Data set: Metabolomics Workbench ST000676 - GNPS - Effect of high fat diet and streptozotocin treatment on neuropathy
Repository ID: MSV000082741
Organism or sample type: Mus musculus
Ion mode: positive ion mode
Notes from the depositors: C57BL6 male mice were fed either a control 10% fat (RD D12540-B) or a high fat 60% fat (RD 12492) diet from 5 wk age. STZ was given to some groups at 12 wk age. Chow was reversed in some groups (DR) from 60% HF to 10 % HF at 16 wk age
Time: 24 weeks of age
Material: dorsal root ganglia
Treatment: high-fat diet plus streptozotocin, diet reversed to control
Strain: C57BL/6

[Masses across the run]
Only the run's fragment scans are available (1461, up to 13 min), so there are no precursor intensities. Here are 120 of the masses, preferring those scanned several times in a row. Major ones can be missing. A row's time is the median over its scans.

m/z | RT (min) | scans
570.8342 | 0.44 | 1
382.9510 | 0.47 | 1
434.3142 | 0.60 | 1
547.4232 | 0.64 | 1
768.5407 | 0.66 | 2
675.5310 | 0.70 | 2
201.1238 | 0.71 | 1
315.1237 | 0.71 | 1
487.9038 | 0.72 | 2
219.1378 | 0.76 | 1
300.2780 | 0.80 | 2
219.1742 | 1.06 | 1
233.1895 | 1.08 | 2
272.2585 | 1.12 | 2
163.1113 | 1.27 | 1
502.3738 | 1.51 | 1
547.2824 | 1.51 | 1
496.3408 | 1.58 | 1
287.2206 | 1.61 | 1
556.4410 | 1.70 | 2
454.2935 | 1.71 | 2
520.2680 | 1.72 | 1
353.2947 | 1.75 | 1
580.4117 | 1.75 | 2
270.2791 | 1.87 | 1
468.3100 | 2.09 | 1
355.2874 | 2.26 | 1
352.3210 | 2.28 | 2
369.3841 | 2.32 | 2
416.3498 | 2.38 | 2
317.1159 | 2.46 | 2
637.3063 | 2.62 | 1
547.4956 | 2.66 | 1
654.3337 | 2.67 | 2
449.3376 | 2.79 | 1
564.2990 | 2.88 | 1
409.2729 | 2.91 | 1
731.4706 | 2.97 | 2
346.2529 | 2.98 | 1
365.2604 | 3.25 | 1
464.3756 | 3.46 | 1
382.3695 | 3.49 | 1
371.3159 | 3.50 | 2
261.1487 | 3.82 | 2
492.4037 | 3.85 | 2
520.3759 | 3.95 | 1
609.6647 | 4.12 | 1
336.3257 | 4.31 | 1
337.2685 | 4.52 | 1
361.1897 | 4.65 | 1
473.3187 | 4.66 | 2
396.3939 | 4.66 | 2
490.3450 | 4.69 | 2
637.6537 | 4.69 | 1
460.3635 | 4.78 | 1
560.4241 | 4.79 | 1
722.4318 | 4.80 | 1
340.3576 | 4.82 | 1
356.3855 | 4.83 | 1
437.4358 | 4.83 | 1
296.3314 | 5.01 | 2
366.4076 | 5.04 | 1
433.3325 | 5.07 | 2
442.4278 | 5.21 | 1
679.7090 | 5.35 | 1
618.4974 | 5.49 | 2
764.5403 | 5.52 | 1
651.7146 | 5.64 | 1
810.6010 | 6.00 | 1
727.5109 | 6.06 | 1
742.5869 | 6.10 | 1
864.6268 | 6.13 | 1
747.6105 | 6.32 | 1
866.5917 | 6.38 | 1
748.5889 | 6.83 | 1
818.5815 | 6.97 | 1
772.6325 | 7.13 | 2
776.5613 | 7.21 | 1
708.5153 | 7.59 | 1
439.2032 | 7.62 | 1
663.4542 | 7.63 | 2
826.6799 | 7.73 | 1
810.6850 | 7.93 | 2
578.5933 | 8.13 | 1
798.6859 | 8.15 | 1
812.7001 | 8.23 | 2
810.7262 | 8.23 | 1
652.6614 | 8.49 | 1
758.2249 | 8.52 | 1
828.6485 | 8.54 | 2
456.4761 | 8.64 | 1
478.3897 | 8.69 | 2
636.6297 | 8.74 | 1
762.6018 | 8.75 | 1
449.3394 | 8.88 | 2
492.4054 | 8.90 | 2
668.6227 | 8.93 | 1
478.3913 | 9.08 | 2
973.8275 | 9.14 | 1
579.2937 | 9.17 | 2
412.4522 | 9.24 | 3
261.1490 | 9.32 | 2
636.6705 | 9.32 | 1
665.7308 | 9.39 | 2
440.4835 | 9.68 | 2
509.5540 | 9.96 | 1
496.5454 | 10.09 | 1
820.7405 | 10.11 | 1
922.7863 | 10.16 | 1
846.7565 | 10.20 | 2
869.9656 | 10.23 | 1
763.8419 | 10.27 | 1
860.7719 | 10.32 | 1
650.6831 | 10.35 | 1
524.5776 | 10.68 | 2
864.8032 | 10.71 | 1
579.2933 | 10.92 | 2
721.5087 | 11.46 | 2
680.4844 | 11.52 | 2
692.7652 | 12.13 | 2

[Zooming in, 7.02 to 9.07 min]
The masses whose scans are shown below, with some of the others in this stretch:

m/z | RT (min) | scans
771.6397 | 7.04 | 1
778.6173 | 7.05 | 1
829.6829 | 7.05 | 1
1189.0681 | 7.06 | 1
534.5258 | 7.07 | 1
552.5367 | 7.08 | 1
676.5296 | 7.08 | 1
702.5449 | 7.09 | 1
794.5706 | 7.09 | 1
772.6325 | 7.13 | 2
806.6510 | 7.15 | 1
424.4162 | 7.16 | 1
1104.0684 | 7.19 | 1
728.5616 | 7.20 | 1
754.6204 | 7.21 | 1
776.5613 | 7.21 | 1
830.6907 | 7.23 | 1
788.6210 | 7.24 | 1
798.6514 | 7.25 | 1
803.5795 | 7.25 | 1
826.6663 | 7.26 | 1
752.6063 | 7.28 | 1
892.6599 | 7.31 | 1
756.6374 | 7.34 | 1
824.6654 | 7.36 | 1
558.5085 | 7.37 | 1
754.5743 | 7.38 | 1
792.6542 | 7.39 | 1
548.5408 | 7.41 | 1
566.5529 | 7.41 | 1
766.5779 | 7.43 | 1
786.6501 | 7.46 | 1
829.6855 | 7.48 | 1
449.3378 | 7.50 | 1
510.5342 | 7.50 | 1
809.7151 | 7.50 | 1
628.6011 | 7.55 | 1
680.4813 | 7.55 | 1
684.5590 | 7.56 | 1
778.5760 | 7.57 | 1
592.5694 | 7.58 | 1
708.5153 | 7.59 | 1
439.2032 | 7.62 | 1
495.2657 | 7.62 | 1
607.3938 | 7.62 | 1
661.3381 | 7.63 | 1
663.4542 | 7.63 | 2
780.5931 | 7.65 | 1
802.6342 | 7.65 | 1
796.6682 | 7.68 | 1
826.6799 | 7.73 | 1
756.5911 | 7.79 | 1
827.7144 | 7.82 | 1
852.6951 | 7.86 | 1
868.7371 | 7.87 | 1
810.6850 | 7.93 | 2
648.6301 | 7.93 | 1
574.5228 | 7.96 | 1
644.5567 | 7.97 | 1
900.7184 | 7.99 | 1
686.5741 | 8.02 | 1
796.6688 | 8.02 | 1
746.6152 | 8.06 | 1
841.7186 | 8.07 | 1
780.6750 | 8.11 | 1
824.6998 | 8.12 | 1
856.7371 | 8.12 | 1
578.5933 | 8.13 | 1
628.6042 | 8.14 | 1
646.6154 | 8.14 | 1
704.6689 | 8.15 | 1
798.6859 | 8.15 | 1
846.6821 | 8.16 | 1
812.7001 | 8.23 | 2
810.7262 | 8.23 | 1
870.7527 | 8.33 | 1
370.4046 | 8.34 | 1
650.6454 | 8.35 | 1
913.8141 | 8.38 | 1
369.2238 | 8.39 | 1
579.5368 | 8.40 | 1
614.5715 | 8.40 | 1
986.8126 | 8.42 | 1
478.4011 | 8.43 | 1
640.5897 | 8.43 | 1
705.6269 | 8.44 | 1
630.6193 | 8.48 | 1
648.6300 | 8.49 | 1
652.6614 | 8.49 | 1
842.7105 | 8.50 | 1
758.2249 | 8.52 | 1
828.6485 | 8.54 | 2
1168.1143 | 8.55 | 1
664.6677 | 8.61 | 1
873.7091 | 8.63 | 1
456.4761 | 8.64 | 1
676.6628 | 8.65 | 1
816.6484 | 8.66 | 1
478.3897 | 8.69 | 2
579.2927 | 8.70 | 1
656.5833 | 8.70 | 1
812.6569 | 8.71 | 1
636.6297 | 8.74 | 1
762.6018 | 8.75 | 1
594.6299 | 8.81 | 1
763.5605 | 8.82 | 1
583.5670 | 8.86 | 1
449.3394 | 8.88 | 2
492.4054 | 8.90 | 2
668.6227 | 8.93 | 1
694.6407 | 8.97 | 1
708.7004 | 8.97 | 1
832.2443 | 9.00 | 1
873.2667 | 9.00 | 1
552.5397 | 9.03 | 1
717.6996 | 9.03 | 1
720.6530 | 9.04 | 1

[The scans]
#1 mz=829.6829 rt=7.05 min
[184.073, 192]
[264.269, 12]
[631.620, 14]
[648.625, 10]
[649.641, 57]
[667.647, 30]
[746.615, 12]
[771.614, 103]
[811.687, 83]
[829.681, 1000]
Ion C47H94N2O7P+, likely [M+H]+ of C47H93N2O7P; structure open. (p = 0.74).
Peak assignments: 184.073 C5H15NO4P+; 264.269 C18H34N+; 631.620 C46H79+; 648.625 C42H82NO3+; 829.681 precursor

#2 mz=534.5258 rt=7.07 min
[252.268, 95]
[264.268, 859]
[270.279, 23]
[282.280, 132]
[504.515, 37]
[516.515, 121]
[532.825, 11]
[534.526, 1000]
The ion is C35H68NO2+. (p = 1.00). Likely class: Sphingolipids.
Peak assignments: 252.268 C17H34N+; 264.268 C18H34N+; 282.280 C18H36NO+; 504.515 C34H66NO+ (loss of CH2O); 516.515 C35H66NO+ (loss of H2O); 534.526 precursor

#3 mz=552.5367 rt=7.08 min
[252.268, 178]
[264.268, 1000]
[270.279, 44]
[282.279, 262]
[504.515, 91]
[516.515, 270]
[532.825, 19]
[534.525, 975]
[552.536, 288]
Fragments are those of a ceramide. Mass fits Cer 18:1;O2/17:0, C35H69NO3, as [M+H]+.
Peak assignments: 252.268 C17H34N+; 264.268 C18H34N+; 270.279 C17H36NO+; 282.279 C18H36NO+; 504.515 C34H66NO+ (loss of CH4O2); 516.515 C35H66NO+ (loss of 2 H2O); 534.525 C35H68NO2+ (loss of H2O); 552.536 precursor

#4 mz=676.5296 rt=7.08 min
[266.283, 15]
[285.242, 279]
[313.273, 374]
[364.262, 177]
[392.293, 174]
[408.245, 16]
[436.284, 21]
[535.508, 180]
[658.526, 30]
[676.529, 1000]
Ion C37H75NO7P+, likely [M+H]+ of C37H74NO7P; structure open. (p = 1.00). Likely class: Glycerophospholipids.
Peak assignments: 266.283 C18H36N+; 285.242 C17H33O3+; 313.273 C19H37O3+; 392.293 C20H43NO4P+; 436.284 C21H43NO6P+; 535.508 C35H67O3+; 676.529 precursor

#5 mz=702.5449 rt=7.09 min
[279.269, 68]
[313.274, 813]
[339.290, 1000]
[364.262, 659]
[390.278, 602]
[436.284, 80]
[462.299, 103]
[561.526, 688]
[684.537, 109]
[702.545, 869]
Ion C39H77NO7P+, likely [M+H]+ of C39H76NO7P; structure open. (p = 0.99). Likely class: Glycerophospholipids.
Peak assignments: 279.269 C19H35O+; 313.274 C19H37O3+; 339.290 C21H39O3+; 390.278 C20H41NO4P+; 436.284 C21H43NO6P+; 462.299 C23H45NO6P+; 561.526 C37H69O3+; 702.545 precursor

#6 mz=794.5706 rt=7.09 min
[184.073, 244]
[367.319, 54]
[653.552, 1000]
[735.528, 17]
The ion is C45H81NO8P+. (p = 0.99). Likely class: Glycerophospholipids.
Peak assignments: 184.073 C5H15NO4P+; 367.319 C23H43O3+; 653.552 C43H73O4+

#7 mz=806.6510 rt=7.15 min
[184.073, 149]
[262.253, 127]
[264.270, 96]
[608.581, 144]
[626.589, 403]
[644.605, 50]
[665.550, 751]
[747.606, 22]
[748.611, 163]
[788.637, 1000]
Ion C48H88NO8+, likely [M+H]+ of C48H87NO8; structure open. (p = 0.96). Likely class: Sphingolipids.
Peak assignments: 262.253 C18H32N+; 264.270 C18H34N+; 626.589 C42H76NO2+; 748.611 C45H82NO7+ (loss of C3H6O); 788.637 C48H86NO7+ (loss of H2O)

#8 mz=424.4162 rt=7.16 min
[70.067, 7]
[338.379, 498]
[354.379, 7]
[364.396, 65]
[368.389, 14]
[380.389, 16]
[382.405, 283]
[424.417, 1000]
Tentative composition C27H54NO2+. (p = 0.76).
Peak assignments: 338.379 C23H48N+ (loss of C4H6O2); 364.396 C25H50N+ (loss of C2H4O2); 382.405 C25H52NO+ (loss of C2H2O); 424.417 precursor

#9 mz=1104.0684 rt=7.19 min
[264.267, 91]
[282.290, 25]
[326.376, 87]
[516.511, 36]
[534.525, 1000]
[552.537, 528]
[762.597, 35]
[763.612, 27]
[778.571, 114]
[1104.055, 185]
Tentative composition C70H139N2O6+. Much of the strong signal is not assigned to this ion.

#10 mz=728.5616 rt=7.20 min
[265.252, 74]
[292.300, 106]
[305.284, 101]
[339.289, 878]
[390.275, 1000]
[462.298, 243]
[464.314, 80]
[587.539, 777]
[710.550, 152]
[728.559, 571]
The ion is C41H79NO7P+. (p = 1.00). Likely class: Glycerophospholipids.
Peak assignments: 265.252 C18H33O+; 292.300 C20H38N+; 305.284 C21H37O+; 339.289 C21H39O3+; 390.275 C20H41NO4P+; 462.298 C23H45NO6P+; 464.314 C23H47NO6P+; 587.539 C39H71O3+; 710.550 C41H77NO6P+ (loss of H2O); 728.559 precursor

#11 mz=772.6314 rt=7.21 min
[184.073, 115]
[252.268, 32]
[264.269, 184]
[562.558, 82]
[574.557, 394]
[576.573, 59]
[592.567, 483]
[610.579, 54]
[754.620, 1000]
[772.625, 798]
Lipid HexCer 38:1;O3 (C44H85NO9, [M+H]+); chains and positions are not fixed. (p = 0.98).
Peak assignments: 264.269 C18H34N+; 562.558 C37H72NO2+; 574.557 C38H72NO2+; 576.573 C38H74NO2+; 592.567 C38H74NO3+; 610.579 C38H76NO4+; 754.620 C44H84NO8+ (loss of H2O); 772.625 precursor

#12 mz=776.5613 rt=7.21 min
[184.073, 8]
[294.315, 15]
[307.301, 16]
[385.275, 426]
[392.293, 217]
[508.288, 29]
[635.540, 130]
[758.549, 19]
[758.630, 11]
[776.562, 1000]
A weak lead: PE O-40:7, C45H78NO7P, [M+H]+. (p = 0.51).
Peak assignments: 385.275 C25H37O3+; 635.540 C43H71O3+; 758.549 C45H77NO6P+ (loss of H2O); 776.562 precursor

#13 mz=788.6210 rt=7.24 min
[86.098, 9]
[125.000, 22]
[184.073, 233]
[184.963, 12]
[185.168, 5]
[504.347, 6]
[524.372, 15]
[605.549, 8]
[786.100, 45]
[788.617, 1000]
PC 36:1, C44H86NO8P, [M+H]+; phosphatidylcholine by its class-specific fragments.
Peak assignments: 125.000 C2H6O4P+; 184.073 C5H15NO4P+; 524.372 C26H55NO7P+; 788.617 precursor

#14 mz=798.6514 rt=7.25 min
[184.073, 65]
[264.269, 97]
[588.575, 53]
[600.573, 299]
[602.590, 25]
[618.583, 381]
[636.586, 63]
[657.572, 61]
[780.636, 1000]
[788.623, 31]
Ion C46H88NO9+, likely [M+H]+ of C46H87NO9; structure open. (p = 0.99). Likely class: Sphingolipids.
Peak assignments: 264.269 C18H34N+; 600.573 C40H74NO2+; 618.583 C40H76NO3+; 780.636 C46H86NO8+ (loss of H2O)

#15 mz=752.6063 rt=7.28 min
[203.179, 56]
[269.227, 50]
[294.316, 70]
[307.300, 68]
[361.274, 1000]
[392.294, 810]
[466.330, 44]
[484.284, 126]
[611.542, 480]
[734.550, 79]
Ranked ion formulas (unconfirmed): C44H82NO8+, score 0.75. If right, neutral C44H81NO8, [M+H]+. Under C44H82NO8+: fragments: 611.542 C41H71O3+, 392.294 C27H38NO+, 361.274 C23H37O3+, 307.300 C21H39O+, 294.316 C20H40N+, 269.227 C20H29+, 203.179 C15H23+. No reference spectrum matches.

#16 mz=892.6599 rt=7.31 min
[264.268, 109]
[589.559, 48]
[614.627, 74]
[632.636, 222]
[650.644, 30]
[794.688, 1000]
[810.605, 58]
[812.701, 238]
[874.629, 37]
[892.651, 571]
Ion C48H94NO11S+, likely [M+H]+ of C48H93NO11S; structure open. (p = 0.99).
Peak assignments: 264.268 C18H34N+; 632.636 C42H82NO2+; 794.688 C48H92NO7+ (loss of H2O4S); 810.605 C46H84NO10+; 812.701 C48H94NO8+ (loss of SO3); 892.651 precursor

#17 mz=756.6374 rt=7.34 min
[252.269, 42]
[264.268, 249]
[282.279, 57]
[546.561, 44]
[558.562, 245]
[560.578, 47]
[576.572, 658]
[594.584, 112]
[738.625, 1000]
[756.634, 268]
Ion C44H86NO8+, likely [M+H]+ of C44H85NO8; structure open. (p = 0.97). Likely class: Sphingolipids.
Peak assignments: 252.269 C17H34N+; 264.268 C18H34N+; 282.279 C18H36NO+; 546.561 C37H72NO+; 558.562 C38H72NO+; 560.578 C38H74NO+; 576.572 C38H74NO2+; 594.584 C38H76NO3+; 738.625 C44H84NO7+ (loss of H2O); 756.634 precursor

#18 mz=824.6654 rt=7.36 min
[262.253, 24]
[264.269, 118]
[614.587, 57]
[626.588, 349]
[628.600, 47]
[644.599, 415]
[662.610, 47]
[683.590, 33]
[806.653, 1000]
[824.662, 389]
Ion C48H90NO9+, likely [M+H]+ of C48H89NO9; structure open. (p = 0.99). Likely class: Sphingolipids.
Peak assignments: 264.269 C18H34N+; 614.587 C41H76NO2+; 626.588 C42H76NO2+; 628.600 C42H78NO2+; 644.599 C42H78NO3+; 662.610 C42H80NO4+; 806.653 C48H88NO8+ (loss of H2O); 824.662 precursor

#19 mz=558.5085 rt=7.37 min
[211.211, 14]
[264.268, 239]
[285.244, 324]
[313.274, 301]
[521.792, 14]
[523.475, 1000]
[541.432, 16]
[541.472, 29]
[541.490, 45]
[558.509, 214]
Formula only (level 4): ion C33H68NO5+; adduct uncertain.
Peak assignments: 264.268 C18H34N+; 285.244 C20H31N+•; 313.274 C19H37O3+; 558.509 precursor

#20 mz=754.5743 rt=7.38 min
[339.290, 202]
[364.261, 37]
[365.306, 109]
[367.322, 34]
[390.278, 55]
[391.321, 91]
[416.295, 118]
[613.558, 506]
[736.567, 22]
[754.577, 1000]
Lipid PE O-38:4 (C43H80NO7P, [M+H]+); chains and positions are not fixed. (p = 0.99).
Peak assignments: 339.290 C21H39O3+; 365.306 C23H41O3+; 367.322 C23H43O3+; 391.321 C25H43O3+; 613.558 C41H73O3+; 736.567 C43H79NO6P+ (loss of H2O); 754.577 precursor

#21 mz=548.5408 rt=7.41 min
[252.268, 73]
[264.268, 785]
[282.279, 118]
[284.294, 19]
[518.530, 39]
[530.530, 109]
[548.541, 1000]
The ion is C36H70NO2+. (p = 1.00). Likely class: Sphingolipids.
Peak assignments: 252.268 C17H34N+; 264.268 C18H34N+; 282.279 C18H36NO+; 518.530 C35H68NO+ (loss of CH2O); 530.530 C36H68NO+ (loss of H2O); 548.541 precursor

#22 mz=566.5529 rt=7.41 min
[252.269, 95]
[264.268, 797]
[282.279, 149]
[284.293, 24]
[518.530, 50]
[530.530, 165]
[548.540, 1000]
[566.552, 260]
Level 3: Cer 18:1;O2/18:0 | C36H71NO3 | [M+H]+.
Peak assignments: 252.269 C17H34N+; 264.268 C18H34N+; 282.279 C18H36NO+; 518.530 C35H68NO+ (loss of CH4O2); 530.530 C36H68NO+ (loss of 2 H2O); 548.540 C36H70NO2+ (loss of H2O); 566.552 precursor

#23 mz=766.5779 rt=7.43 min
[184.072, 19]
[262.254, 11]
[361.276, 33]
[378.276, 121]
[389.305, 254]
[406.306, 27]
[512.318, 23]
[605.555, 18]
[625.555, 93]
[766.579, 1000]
Mass differences fit C2H8NO4P to 625.555. No confident formula. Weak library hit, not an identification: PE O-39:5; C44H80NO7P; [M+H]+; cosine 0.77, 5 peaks.

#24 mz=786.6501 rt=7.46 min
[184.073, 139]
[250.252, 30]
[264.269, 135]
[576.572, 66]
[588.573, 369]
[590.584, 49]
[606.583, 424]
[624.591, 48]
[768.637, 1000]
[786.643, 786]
Ion C45H88NO9+, likely [M+H]+ of C45H87NO9; structure open. (p = 0.98). Likely class: Fatty Acyls.
Peak assignments: 264.269 C18H34N+; 576.572 C38H74NO2+; 588.573 C39H74NO2+; 590.584 C39H76NO2+; 606.583 C39H76NO3+; 624.591 C39H78NO4+; 768.637 C45H86NO8+ (loss of H2O); 786.643 precursor

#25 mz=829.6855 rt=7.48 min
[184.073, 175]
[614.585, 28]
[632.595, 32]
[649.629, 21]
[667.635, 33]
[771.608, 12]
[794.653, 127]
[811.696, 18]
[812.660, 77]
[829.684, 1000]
Tentative composition C47H94N2O7P+.
Peak assignments: 184.073 C5H15NO4P+; 614.585 C41H76NO2+; 632.595 C41H78NO3+; 649.629 C46H81O+; 829.684 precursor

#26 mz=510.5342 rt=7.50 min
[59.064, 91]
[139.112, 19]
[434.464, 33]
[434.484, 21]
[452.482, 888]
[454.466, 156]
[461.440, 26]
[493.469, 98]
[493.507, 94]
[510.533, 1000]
Mass differences fit NH3 to 493.507. Ranked ion formulas (unconfirmed): C32H68N3O+, score 0.40. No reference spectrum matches.

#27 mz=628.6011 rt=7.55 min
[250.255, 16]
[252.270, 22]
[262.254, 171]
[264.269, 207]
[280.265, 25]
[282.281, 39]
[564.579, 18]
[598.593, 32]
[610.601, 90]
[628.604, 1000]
Cer 42:3;O2, C42H79NO3, [M+H-H2O]+; ceramide by its class-specific fragments.
Peak assignments: 264.269 C18H34N+; 598.593 C41H76NO+ (loss of CH2O); 628.604 precursor

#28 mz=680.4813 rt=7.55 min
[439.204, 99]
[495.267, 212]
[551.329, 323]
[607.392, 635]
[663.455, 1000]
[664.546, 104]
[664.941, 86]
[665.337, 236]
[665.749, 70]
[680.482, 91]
Tentatively Tris(2,4-di-tert-butylphenyl)phosphate, CC(C)(C)c1ccc(OP(=O)(Oc2ccc(C(C)(C)C)cc2C(C)(C)C)Oc2ccc(C(C)(C)C)cc2C(C)(C)C)c(C(C)(C)C)c1 (C42H63O4P, [M+NH4]+). (p = 0.59). Likely class: Organic phosphoric acids and derivatives.
Ranked candidates for C42H63O4P [M+NH4]+: Tris(2,4-di-tert-butylphenyl)phosphate, CC(C)(C)c1ccc(OP(=O)(Oc2ccc(C(C)(C)C)cc2C(C)(C)C)Oc2ccc(C(C)(C)C)cc2C(C)(C)C)c(C(C)(C)C)c1: 59%; tris(3,5-ditert-butylphenyl) phosphate, CC(C)(C)c1cc(OP(=O)(Oc2cc(C(C)(C)C)cc(C(C)(C)C)c2)Oc2cc(C(C)(C)C)cc(C(C)(C)C)c2)cc(C(C)(C)C)c1: 4%; other: 37%
Peak assignments: 439.204 C26H32O4P+; 495.267 C30H40O4P+; 551.329 C34H48O4P+; 607.392 C38H56O4P+ (loss of C4H11N); 663.455 C42H64O4P+ (loss of NH3); 680.482 precursor

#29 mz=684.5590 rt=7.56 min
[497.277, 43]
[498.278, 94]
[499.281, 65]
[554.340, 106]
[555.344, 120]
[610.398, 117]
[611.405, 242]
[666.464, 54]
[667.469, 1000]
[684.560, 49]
Tentative composition C43H74NO5+. Much of the strong signal is not assigned to this ion.

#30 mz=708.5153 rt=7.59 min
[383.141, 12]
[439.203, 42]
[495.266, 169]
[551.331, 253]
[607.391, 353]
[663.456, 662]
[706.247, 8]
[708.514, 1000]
Mass differences fit C2H7N to 663.456. Ranked ion formulas (unconfirmed): C51H66NO+, score 0.20. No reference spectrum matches.

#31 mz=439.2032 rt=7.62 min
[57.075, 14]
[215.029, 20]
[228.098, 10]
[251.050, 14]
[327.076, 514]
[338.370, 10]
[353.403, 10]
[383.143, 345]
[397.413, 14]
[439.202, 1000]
Tentative composition C26H32O4P+. Possibly formed in the source.

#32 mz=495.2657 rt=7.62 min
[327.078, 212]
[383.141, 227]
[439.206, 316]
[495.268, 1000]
The ion is C30H40O4P+. (p = 1.00). Likely class: Organic phosphoric acids and derivatives. Possibly formed in the source.
Peak assignments: 327.078 C18H16O4P+; 383.141 C22H24O4P+; 495.268 precursor

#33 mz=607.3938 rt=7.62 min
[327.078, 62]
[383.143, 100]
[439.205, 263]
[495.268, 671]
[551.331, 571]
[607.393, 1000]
Ion C38H56O4P+, likely [M+H]+ of C38H55O4P; structure open. (p = 0.87). Likely class: Organic phosphoric acids and derivatives.
Ranked candidates for C38H55O4P [M+H]+: CC(C)(C)c1ccc(OP(=O)(Oc2ccc(C(C)(C)C)cc2C(C)(C)C)Oc2ccc(C(C)(C)C)cc2C(C)(C)C)cc1 (in silico): 16%; (2-tert-butylphenyl) bis(2,4-ditert-butylphenyl) phosphate, CC(C)(C)c1ccc(OP(=O)(Oc2ccccc2C(C)(C)C)Oc2ccc(C(C)(C)C)cc2C(C)(C)C)c(C(C)(C)C)c1: 4%; other: 80%
Peak assignments: 383.143 C22H24O4P+; 439.205 C26H32O4P+; 495.268 C30H40O4P+; 551.331 C34H48O4P+ (loss of C4H8); 607.393 precursor

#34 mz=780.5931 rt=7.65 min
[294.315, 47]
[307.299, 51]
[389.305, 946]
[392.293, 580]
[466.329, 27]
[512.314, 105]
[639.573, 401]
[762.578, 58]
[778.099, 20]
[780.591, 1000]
A weak lead: PE O-40:5, C45H82NO7P, [M+H]+. (p = 0.52).
Peak assignments: 294.315 C20H40N+; 307.299 C21H39O+; 389.305 C25H41O3+; 512.314 C27H47NO6P+; 639.573 C43H75O3+; 762.578 C45H81NO6P+ (loss of H2O); 780.591 precursor

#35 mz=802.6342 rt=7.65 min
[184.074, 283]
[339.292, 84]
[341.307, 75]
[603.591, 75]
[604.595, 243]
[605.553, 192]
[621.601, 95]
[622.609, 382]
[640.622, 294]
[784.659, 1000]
Tentative composition C45H89NO8P+. (p = 0.54).
Peak assignments: 184.074 C5H15NO4P+; 622.609 C40H80NO3+; 640.622 C40H82NO4+

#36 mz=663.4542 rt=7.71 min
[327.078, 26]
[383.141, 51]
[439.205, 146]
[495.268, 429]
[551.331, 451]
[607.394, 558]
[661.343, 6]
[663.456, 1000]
Comes out with scan 28, and together they fit one molecule, C42H63O4P, as [M+NH4]+ there and [M+H]+ here. Neutral formula C42H63O4P ([M+H]+); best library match Tris(2,4-di-tert-butylphenyl)phosphate, SMILES CC(C)(C)c1ccc(OP(=O)(Oc2ccc(C(C)(C)C)cc2C(C)(C)C)Oc2ccc(C(C)(C)C)cc2C(C)(C)C)c(C(C)(C)C)c1.
Peak assignments: 383.141 C22H24O4P+; 439.205 C26H32O4P+; 495.268 C30H40O4P+; 551.331 C34H48O4P+; 663.456 precursor

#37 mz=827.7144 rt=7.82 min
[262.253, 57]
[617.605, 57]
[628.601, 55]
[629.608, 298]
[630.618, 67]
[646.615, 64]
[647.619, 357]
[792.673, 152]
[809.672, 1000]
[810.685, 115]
Mass differences fit NH3 to 810.685, H2O + NH3 to 792.673. No confident formula. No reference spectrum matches.

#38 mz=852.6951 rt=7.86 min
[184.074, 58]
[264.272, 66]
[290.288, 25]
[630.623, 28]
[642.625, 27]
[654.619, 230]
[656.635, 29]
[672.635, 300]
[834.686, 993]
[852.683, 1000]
Tentative composition C47H96N3NaO6P+. This ion alone may not settle the call. (p = 0.71).
Peak assignments: 672.635 C41H83N3NaO2+; 834.686 C47H94N3NaO5P+ (loss of H2O); 852.683 precursor

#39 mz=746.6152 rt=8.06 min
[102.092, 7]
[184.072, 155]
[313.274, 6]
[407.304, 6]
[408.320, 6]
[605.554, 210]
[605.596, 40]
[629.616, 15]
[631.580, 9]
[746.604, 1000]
Mass differences fit C2H8NO4P to 605.596. Ranked ion formulas (unconfirmed): C41H85N3O6P+, score 0.09. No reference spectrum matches.

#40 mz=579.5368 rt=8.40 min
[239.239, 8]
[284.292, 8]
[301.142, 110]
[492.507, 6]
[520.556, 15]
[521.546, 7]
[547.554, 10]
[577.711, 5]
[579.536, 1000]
Ranked ion formulas (unconfirmed): C37H71O4+, score 0.36. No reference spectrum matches.

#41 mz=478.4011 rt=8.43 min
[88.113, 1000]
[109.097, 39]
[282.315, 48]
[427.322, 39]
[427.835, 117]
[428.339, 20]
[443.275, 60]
Fragments with one fitting formula: 88.113 C5H14N+. Ranked ion formulas (unconfirmed): C28H52N3O3+, score 0.16. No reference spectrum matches.

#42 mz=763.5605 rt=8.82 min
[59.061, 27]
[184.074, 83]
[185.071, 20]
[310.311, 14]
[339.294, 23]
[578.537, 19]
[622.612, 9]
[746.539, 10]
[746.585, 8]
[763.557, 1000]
Ion C40H80N2O9P+, likely [M+NH4]+ of C40H76NO9P; structure open. (p = 0.73).
Peak assignments: 59.061 C2H7N2+; 184.074 C5H15NO4P+; 185.071 C11H9N2O+; 310.311 C20H40NO+; 763.557 precursor

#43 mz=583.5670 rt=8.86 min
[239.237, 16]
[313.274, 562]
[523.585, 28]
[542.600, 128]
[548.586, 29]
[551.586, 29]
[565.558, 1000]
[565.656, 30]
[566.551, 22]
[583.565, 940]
The ion is C37H75O4+. (p = 1.00). Likely class: Glycerolipids.
Peak assignments: 313.274 C19H37O3+; 565.558 C37H73O3+ (loss of H2O); 583.565 precursor

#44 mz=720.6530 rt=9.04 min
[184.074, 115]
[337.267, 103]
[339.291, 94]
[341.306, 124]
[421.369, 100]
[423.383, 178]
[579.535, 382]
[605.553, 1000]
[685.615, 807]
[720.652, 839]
The ion is C45H86NO5+. (p = 0.99).
Peak assignments: 341.306 C21H41O3+; 421.369 C27H49O3+; 423.383 C27H51O3+; 579.535 C37H71O4+; 685.615 C45H81O4+ (loss of H2O + NH3); 720.652 precursor

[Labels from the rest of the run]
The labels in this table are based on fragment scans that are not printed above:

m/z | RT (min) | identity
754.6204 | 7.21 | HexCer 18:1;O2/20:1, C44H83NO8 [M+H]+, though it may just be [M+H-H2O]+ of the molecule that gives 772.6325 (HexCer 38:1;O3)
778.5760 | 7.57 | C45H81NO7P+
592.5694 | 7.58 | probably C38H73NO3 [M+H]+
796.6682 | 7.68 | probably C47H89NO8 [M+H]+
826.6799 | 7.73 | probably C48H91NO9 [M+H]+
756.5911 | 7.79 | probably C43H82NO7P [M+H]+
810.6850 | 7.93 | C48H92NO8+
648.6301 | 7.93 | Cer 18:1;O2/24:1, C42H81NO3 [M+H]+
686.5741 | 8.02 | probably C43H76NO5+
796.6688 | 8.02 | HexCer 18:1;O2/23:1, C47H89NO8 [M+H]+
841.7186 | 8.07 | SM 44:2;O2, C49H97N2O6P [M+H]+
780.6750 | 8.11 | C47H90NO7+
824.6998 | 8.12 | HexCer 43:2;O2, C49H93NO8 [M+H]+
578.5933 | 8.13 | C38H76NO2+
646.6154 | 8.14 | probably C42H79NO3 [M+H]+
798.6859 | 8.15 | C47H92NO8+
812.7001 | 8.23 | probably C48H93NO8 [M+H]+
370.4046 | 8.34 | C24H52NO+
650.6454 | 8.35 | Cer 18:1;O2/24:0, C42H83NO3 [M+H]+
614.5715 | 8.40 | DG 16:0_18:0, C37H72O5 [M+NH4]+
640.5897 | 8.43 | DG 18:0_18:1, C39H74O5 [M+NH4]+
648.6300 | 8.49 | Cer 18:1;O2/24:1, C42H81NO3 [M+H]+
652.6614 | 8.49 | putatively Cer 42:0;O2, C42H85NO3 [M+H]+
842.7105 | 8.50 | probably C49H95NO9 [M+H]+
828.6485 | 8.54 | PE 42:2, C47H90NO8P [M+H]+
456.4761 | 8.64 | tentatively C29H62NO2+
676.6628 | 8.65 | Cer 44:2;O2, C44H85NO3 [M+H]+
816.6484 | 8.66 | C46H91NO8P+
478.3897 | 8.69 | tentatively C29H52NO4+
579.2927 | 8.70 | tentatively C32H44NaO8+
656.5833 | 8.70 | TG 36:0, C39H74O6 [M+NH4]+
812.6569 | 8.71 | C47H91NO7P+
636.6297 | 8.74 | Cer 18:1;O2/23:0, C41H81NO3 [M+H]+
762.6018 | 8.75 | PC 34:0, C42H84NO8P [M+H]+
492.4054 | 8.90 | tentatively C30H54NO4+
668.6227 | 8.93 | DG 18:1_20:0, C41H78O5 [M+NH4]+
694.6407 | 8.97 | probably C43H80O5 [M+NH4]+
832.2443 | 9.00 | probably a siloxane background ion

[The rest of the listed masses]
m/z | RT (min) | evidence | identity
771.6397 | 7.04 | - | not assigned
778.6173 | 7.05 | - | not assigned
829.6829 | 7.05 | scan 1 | probably C47H93N2O7P [M+H]+
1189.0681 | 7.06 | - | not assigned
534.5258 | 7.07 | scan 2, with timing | probably [M+H-H2O]+ of the molecule that gives 552.5367 (Cer 18:1;O2/17:0)
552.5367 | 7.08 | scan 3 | Cer 18:1;O2/17:0, C35H69NO3 [M+H]+
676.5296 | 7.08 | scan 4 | probably C37H74NO7P [M+H]+
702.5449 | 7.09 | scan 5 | probably C39H76NO7P [M+H]+
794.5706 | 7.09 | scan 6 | C45H81NO8P+
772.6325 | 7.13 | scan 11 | HexCer 38:1;O3, C44H85NO9 [M+H]+
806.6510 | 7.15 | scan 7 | probably C48H87NO8 [M+H]+
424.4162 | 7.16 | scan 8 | tentatively C27H54NO2+
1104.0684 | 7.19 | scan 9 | tentatively C70H139N2O6+ (the spectrum may be mixed)
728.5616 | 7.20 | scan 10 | C41H79NO7P+
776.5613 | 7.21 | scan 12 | tentatively PE O-40:7, C45H78NO7P [M+H]+
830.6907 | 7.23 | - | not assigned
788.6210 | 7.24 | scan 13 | PC 36:1, C44H86NO8P [M+H]+
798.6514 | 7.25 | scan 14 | probably C46H87NO9 [M+H]+
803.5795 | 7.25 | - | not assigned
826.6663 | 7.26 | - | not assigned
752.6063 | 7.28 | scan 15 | not assigned
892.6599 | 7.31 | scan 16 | probably C48H93NO11S [M+H]+
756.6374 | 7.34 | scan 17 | probably C44H85NO8 [M+H]+
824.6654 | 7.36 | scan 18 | probably C48H89NO9 [M+H]+
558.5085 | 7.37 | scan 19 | C33H68NO5+
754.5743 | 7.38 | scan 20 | PE O-38:4, C43H80NO7P [M+H]+
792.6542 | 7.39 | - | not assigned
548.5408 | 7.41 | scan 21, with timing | probably [M+H-H2O]+ of the molecule that gives 566.5529 (Cer 18:1;O2/18:0)
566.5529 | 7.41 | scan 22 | Cer 18:1;O2/18:0, C36H71NO3 [M+H]+
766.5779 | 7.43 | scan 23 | not assigned
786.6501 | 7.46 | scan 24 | probably C45H87NO9 [M+H]+
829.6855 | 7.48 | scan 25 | tentatively C47H94N2O7P+
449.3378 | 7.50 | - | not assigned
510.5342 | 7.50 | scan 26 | not assigned
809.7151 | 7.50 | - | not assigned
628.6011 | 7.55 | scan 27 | Cer 42:3;O2, C42H79NO3 [M+H-H2O]+
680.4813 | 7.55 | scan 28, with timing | probably [M+NH4]+ of the molecule that gives 663.4542 (putatively Tris(2,4-di-tert-butylphenyl)phosphate), usually a lab contaminant
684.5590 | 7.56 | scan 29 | tentatively C43H74NO5+ (the spectrum may be mixed)
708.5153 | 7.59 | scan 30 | not assigned
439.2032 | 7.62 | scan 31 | tentatively C26H32O4P+
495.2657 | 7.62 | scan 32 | C30H40O4P+
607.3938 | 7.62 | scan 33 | probably C38H55O4P [M+H]+
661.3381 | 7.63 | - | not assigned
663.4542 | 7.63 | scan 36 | putatively Tris(2,4-di-tert-butylphenyl)phosphate, C42H63O4P [M+H]+, usually a lab contaminant
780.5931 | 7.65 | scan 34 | tentatively PE O-40:5, C45H82NO7P [M+H]+
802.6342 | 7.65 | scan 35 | tentatively C45H89NO8P+
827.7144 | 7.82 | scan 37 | not assigned
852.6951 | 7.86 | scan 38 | tentatively C47H96N3NaO6P+
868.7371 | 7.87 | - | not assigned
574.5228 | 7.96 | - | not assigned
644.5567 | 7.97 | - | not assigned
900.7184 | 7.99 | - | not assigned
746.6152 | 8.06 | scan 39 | not assigned
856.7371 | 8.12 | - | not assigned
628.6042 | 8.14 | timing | probably [M+H-H2O]+ of the molecule that gives 646.6154 (C42H79NO3)
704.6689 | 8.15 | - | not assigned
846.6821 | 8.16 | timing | probably [M+Na]+ of the molecule that gives 824.6998 (HexCer 43:2;O2)
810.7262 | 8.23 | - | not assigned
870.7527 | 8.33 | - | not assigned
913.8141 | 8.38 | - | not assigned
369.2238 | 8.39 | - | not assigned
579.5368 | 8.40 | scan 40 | not assigned
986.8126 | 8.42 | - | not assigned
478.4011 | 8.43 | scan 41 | not assigned
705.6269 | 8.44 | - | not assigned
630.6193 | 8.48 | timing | probably [M+H-H2O]+ of the molecule that gives 648.6300 (Cer 18:1;O2/24:1)
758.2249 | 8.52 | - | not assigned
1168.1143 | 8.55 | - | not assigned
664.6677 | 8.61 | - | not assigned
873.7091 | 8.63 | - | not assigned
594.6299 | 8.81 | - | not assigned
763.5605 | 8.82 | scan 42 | probably C40H76NO9P [M+NH4]+
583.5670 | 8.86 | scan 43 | C37H75O4+
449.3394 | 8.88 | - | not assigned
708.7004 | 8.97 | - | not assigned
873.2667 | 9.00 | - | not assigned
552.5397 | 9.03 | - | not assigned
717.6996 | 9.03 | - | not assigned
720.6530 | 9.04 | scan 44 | C45H86NO5+

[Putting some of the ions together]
- At 7.08 min, 2 masses probably come from one molecule, Cer 18:1;O2/17:0 (C35H69NO3): 552.5367 [M+H]+ and 534.5258 [M+H-H2O]+.
- At 7.41 min, 2 masses probably come from one molecule, Cer 18:1;O2/18:0 (C36H71NO3): 566.5529 [M+H]+ and 548.5408 [M+H-H2O]+.
- At 7.63 min, 2 masses probably come from one molecule, putatively Tris(2,4-di-tert-butylphenyl)phosphate (C42H63O4P), usually a lab contaminant: 663.4542 [M+H]+ and 680.4813 [M+NH4]+.
- At 8.12 min, 2 masses probably come from one molecule, HexCer 43:2;O2 (C49H93NO8): 824.6998 [M+H]+ and 846.6821 [M+Na]+.
- At 8.14 min, 2 masses probably come from one molecule, C42H79NO3: 646.6154 [M+H]+ and 628.6042 [M+H-H2O]+.
- At 8.49 min, 2 masses probably come from one molecule, Cer 18:1;O2/24:1 (C42H81NO3): 648.6300 [M+H]+ and 630.6193 [M+H-H2O]+.